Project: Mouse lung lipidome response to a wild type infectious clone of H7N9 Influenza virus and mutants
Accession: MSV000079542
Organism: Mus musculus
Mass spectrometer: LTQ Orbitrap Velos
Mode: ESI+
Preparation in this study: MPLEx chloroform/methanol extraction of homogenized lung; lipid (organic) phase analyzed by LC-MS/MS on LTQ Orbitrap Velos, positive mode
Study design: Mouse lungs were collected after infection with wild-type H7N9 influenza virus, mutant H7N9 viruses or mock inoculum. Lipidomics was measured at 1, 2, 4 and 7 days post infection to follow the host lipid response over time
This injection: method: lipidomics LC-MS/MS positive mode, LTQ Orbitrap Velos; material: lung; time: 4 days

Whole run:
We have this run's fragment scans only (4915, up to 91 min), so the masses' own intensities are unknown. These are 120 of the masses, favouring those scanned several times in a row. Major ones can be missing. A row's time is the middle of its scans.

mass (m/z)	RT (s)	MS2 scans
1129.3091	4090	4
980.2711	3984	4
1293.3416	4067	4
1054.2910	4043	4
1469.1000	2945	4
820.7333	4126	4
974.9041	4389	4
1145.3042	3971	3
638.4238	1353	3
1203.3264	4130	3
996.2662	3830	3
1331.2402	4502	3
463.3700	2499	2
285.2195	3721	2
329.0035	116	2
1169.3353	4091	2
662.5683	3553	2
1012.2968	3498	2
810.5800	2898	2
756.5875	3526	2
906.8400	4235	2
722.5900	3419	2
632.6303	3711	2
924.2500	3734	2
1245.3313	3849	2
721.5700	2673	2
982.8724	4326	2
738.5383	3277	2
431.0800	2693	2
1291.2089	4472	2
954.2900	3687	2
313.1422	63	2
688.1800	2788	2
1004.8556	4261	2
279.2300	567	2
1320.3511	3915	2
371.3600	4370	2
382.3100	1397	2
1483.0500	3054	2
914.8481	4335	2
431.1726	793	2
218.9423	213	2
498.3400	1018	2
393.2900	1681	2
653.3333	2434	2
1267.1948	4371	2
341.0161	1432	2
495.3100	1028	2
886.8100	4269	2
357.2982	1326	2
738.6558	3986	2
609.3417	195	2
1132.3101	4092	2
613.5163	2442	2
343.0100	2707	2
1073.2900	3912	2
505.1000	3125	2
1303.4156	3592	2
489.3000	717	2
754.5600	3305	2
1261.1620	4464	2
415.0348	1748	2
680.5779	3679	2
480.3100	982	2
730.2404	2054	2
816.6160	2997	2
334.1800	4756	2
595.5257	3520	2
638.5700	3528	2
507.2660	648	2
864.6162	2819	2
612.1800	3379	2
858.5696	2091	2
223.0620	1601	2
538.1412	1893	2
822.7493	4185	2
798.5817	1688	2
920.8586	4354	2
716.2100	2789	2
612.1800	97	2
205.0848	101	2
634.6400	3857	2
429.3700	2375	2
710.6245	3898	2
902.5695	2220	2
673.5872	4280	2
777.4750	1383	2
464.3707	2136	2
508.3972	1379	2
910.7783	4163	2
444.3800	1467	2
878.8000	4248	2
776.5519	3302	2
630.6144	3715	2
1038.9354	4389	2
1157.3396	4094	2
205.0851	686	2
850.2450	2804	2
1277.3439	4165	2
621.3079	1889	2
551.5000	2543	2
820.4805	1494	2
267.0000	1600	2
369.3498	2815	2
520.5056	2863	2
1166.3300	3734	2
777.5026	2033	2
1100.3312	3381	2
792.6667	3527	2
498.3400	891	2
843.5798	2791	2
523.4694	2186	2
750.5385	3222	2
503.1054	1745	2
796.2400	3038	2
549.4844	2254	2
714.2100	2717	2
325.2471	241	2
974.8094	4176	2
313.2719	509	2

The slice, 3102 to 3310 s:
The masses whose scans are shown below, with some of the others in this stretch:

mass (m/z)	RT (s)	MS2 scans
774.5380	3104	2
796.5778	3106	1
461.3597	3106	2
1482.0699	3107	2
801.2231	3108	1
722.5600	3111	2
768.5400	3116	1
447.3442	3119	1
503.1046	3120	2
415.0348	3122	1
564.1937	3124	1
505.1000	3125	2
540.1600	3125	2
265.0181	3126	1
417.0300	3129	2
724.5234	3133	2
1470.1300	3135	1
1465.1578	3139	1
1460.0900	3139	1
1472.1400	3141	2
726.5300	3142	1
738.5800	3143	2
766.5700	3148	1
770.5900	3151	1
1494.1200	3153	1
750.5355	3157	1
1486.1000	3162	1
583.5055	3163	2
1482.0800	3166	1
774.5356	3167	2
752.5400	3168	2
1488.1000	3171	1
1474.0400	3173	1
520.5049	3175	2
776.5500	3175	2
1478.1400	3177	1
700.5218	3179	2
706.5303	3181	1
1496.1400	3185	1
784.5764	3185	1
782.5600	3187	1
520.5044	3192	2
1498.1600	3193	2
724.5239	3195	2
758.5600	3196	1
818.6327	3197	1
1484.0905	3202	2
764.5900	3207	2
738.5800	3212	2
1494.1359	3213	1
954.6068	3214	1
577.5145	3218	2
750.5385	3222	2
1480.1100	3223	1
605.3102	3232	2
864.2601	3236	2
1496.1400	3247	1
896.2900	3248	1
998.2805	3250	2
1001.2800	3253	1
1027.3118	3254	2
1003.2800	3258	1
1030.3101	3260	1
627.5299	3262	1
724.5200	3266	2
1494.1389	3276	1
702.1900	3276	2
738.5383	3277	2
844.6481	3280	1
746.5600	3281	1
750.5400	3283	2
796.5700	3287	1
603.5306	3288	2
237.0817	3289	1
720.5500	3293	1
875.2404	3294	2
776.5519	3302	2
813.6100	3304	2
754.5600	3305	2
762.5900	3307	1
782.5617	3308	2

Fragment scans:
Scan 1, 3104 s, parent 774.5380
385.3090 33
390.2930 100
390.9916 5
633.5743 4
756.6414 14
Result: Ion formula probably C45H77NO7P+. A better scan would help confirm this.

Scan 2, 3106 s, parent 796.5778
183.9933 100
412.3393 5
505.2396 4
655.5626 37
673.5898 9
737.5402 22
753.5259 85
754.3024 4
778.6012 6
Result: Level 3: PE 40:4 | C45H82NO8P | [M+H]+.
Peak assignments:
  753.5259: C42H76NO8P+•
  655.5626: C43H75O4+
  412.3393: C24H46NO4+

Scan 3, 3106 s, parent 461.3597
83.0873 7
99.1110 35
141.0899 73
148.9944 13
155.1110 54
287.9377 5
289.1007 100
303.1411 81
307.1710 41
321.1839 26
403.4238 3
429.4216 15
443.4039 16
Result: Ion formula probably C29H49O4+. Much of the strong signal is not assigned to this ion.

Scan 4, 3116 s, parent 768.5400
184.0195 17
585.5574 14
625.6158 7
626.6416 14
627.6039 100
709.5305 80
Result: Ion formula probably C43H77NO8P+. What was isolated is the M+2 isotope of that ion.

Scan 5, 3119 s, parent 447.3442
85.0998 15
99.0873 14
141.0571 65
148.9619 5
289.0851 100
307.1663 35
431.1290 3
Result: Ion formula probably C28H47O4+. A better scan would help confirm this. Much of the strong signal is not assigned to this ion.

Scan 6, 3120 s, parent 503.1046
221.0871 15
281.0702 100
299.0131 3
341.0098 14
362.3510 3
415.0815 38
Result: Reads as nickel adduct ion (NiC15H31N3O10S+). (p = 0.58)

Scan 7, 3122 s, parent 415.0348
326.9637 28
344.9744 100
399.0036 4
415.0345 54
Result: Reads as inorganic or metal-containing ion. (p = 0.80)

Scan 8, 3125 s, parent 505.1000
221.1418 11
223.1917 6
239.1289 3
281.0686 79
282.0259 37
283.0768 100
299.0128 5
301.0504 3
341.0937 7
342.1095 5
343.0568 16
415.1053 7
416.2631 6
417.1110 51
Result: Reads as siloxane background ion. A better scan would help confirm this. (p = 0.93)

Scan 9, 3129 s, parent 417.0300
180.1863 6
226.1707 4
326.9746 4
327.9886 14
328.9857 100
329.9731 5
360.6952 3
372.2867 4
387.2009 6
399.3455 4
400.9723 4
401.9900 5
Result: Reads as inorganic or metal-containing ion. A better scan would help confirm this. (p = 0.63)

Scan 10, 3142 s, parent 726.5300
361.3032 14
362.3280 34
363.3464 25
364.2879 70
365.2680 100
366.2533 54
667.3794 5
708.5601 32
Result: Ion formula probably C41H75NO7P+. What was isolated is the M+2 isotope of that ion. (p = 0.59)

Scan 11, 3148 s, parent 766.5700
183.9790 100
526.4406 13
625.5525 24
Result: Ion formula probably C44H81NO7P+. (p = 0.69).
Peak assignments:
  625.5525: C42H73O3+

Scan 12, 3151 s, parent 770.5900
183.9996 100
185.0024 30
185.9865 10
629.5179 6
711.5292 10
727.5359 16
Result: Ion formula probably C44H83NO7P+. What was isolated is the M+2 isotope of that ion. (p = 0.52)

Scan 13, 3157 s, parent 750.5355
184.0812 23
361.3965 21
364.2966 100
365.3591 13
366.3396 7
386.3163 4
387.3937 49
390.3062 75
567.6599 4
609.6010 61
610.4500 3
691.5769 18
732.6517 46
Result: Composition C43H77NO7P+; not identified further. A better scan would help confirm this.

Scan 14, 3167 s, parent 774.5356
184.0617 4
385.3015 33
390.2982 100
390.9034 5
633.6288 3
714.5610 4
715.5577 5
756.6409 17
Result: Composition C45H77NO7P+; not identified further. (p = 0.98). Likely class: Glycerophospholipids. A better scan would help confirm this.
Peak assignments:
  390.2982: C24H40NO3+

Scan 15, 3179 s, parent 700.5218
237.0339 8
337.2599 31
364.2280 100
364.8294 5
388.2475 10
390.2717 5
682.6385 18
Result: Composition C39H75NO7P+; not identified further. (p = 0.97). Likely class: Glycerophospholipids. A better scan would help confirm this.
Peak assignments:
  337.2599: C20H35NO3+•

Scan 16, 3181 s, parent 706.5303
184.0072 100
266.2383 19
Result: Ion formula probably C38H77NO8P+. A better scan would help confirm this.

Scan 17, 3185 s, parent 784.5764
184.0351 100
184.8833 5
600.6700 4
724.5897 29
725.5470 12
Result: Ion formula probably C44H83NO8P+. A better scan would help confirm this. (p = 0.68).
Peak assignments:
  725.5470: C42H78O7P+
  184.0351: C8H8O5+•

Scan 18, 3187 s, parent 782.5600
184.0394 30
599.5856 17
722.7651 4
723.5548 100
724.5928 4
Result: A weak lead: PC 36:4, C44H80NO8P, [M+H]+. A better scan would help confirm this. (p = 0.56).
Peak assignments:
  723.5548: C42H78NO6P+•
  184.0394: C11H6NO2+

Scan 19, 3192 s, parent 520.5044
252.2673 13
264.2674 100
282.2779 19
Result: [M+H-H2O]+ of Cer 18:1;O2/16:0, C34H67NO3 (rule-based lipid annotation).
Peak assignments:
  282.2779: C18H36NO+
  264.2674: C18H34N+
  252.2673: C17H34N+

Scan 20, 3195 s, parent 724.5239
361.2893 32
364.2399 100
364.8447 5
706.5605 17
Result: Ion formula probably C41H75NO7P+. A better scan would help confirm this. (p = 0.70).
Peak assignments:
  361.2893: C27H37+

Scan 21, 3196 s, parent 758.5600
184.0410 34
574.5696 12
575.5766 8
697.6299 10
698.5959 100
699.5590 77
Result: Ion formula probably C42H81NO8P+. Another ion of the same compound would help confirm this.

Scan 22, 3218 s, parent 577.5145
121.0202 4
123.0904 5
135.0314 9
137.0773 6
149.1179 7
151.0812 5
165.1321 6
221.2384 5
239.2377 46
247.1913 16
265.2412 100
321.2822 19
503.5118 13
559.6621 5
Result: Composition C37H69O4+; not identified further. A better scan would help confirm this.

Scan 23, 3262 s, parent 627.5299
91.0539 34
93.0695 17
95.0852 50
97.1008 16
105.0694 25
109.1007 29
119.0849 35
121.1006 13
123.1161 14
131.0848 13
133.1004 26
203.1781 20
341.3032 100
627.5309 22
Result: Ion formula probably C41H71O4+.
Peak assignments:
  627.5309: precursor
  341.3032: C21H41O3+
  203.1781: C15H23+
  133.1004: C10H13+
  131.0848: C10H11+
  123.1161: C9H15+
  121.1006: C9H13+
  119.0849: C9H11+
  109.1007: C8H13+
  105.0694: C8H9+
  97.1008: C7H13+
  95.0852: C7H11+
  93.0695: C7H9+
  91.0539: C7H7+

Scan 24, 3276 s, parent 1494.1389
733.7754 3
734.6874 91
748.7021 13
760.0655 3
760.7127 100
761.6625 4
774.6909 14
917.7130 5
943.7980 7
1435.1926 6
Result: Ion formula probably C80H164N2NaO16P2+. Another ion of the same compound would help confirm this. Much of the strong signal is not assigned to this ion.

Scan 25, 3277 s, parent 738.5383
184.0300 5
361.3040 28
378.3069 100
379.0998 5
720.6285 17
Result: Ion formula probably C42H77NO7P+. A better scan would help confirm this.

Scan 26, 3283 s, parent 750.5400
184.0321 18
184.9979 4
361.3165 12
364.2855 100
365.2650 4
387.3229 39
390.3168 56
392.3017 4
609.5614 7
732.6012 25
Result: Composition C43H77NO7P+; not identified further. (p = 0.93). Likely class: Glycerophospholipids. A better scan would help confirm this.
Peak assignments:
  387.3229: C26H43O2+

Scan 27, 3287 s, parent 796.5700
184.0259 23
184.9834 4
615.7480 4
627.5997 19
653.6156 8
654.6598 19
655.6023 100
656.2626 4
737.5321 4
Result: Ion formula probably C45H81NO8P+. What was isolated is the M+2 isotope of that ion. (p = 0.77)

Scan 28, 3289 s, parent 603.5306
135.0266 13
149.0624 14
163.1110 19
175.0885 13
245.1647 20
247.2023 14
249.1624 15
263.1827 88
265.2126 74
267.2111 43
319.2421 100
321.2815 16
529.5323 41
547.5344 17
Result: Ion formula probably C39H71O4+.

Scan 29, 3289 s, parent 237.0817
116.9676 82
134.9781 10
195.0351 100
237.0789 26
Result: Reads as inorganic or metal-containing ion. (p = 0.93)

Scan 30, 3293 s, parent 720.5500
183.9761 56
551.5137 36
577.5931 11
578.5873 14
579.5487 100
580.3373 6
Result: Ion formula probably C39H79NO8P+. (p = 0.56).
Peak assignments:
  578.5873: C38H76NO2+

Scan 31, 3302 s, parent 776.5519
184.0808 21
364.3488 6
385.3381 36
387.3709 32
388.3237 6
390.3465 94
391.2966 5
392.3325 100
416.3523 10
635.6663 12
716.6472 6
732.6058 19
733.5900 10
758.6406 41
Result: Composition C45H79NO7P+; not identified further. A better scan would help confirm this.

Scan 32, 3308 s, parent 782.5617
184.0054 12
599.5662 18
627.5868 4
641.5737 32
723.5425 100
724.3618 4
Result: Composition C42H82NNaO8P+; not identified further. A better scan would help confirm this. Much of the strong signal is not assigned to this ion.

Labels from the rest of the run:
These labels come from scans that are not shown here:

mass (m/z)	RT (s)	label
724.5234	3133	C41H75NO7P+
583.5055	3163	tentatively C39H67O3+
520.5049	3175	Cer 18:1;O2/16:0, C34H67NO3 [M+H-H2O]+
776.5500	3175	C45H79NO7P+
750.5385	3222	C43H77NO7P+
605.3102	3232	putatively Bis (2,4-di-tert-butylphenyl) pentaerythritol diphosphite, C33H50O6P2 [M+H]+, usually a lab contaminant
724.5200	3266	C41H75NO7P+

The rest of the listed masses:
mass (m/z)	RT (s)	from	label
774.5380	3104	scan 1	tentatively C45H77NO7P+
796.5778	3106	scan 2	PE 40:4, C45H82NO8P [M+H]+
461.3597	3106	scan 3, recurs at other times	tentatively C29H49O4+ (the spectrum may be mixed) (perhaps background, or a peak's tail)
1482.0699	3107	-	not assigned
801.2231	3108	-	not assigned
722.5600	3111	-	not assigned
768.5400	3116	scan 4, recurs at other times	perhaps an isotope peak of C43H77NO8P+ (perhaps background, or a peak's tail)
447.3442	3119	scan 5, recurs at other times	tentatively C28H47O4+ (the spectrum may be mixed) (perhaps background, or a peak's tail)
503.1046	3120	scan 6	probably a nickel adduct ion
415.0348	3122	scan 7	probably an inorganic or metal-containing ion
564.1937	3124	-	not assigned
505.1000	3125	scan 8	probably a siloxane background ion
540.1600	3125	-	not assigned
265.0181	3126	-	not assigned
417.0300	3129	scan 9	probably an inorganic or metal-containing ion
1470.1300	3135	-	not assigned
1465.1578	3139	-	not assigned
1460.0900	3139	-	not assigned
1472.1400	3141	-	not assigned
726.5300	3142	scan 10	perhaps an isotope peak of C41H75NO7P+
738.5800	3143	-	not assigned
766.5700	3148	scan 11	tentatively C44H81NO7P+
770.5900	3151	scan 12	perhaps an isotope peak of C44H83NO7P+
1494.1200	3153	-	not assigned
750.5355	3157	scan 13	probably C43H77NO7P+
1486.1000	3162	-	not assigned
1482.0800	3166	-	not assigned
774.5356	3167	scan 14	probably C45H77NO7P+
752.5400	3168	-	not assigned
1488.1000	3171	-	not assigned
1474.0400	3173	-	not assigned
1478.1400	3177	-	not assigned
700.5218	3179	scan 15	probably C39H75NO7P+
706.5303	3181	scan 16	tentatively C38H77NO8P+
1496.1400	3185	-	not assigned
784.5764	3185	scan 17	tentatively C44H83NO8P+
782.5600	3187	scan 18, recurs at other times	tentatively PC 36:4, C44H80NO8P [M+H]+ (perhaps background, or a peak's tail)
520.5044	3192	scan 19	Cer 18:1;O2/16:0, C34H67NO3 [M+H-H2O]+
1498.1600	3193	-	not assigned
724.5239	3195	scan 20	tentatively C41H75NO7P+
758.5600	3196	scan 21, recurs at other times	tentatively C42H81NO8P+ (perhaps background, or a peak's tail)
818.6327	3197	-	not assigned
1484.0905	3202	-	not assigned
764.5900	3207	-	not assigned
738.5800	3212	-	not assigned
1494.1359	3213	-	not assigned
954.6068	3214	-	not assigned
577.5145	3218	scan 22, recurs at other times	probably C37H69O4+ (perhaps background, or a peak's tail)
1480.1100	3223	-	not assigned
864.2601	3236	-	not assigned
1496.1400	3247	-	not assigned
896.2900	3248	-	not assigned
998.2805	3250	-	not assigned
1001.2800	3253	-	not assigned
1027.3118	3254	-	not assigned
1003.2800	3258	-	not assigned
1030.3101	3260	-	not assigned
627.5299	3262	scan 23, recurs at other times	tentatively C41H71O4+ (perhaps background, or a peak's tail)
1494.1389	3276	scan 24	tentatively C80H164N2NaO16P2+ (the spectrum may be mixed)
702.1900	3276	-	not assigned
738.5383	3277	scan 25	tentatively C42H77NO7P+
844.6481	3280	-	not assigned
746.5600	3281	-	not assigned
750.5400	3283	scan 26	probably C43H77NO7P+
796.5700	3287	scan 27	perhaps an isotope peak of C45H81NO8P+
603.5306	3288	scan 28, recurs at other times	tentatively C39H71O4+ (perhaps background, or a peak's tail)
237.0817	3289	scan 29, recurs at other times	probably an inorganic or metal-containing ion (perhaps background, or a peak's tail)
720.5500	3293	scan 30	tentatively C39H79NO8P+
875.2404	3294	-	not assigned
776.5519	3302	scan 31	probably C45H79NO7P+
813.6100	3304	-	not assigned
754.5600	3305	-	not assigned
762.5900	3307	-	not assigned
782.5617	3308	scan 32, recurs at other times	probably C42H82NNaO8P+ (the spectrum may be mixed) (perhaps background, or a peak's tail)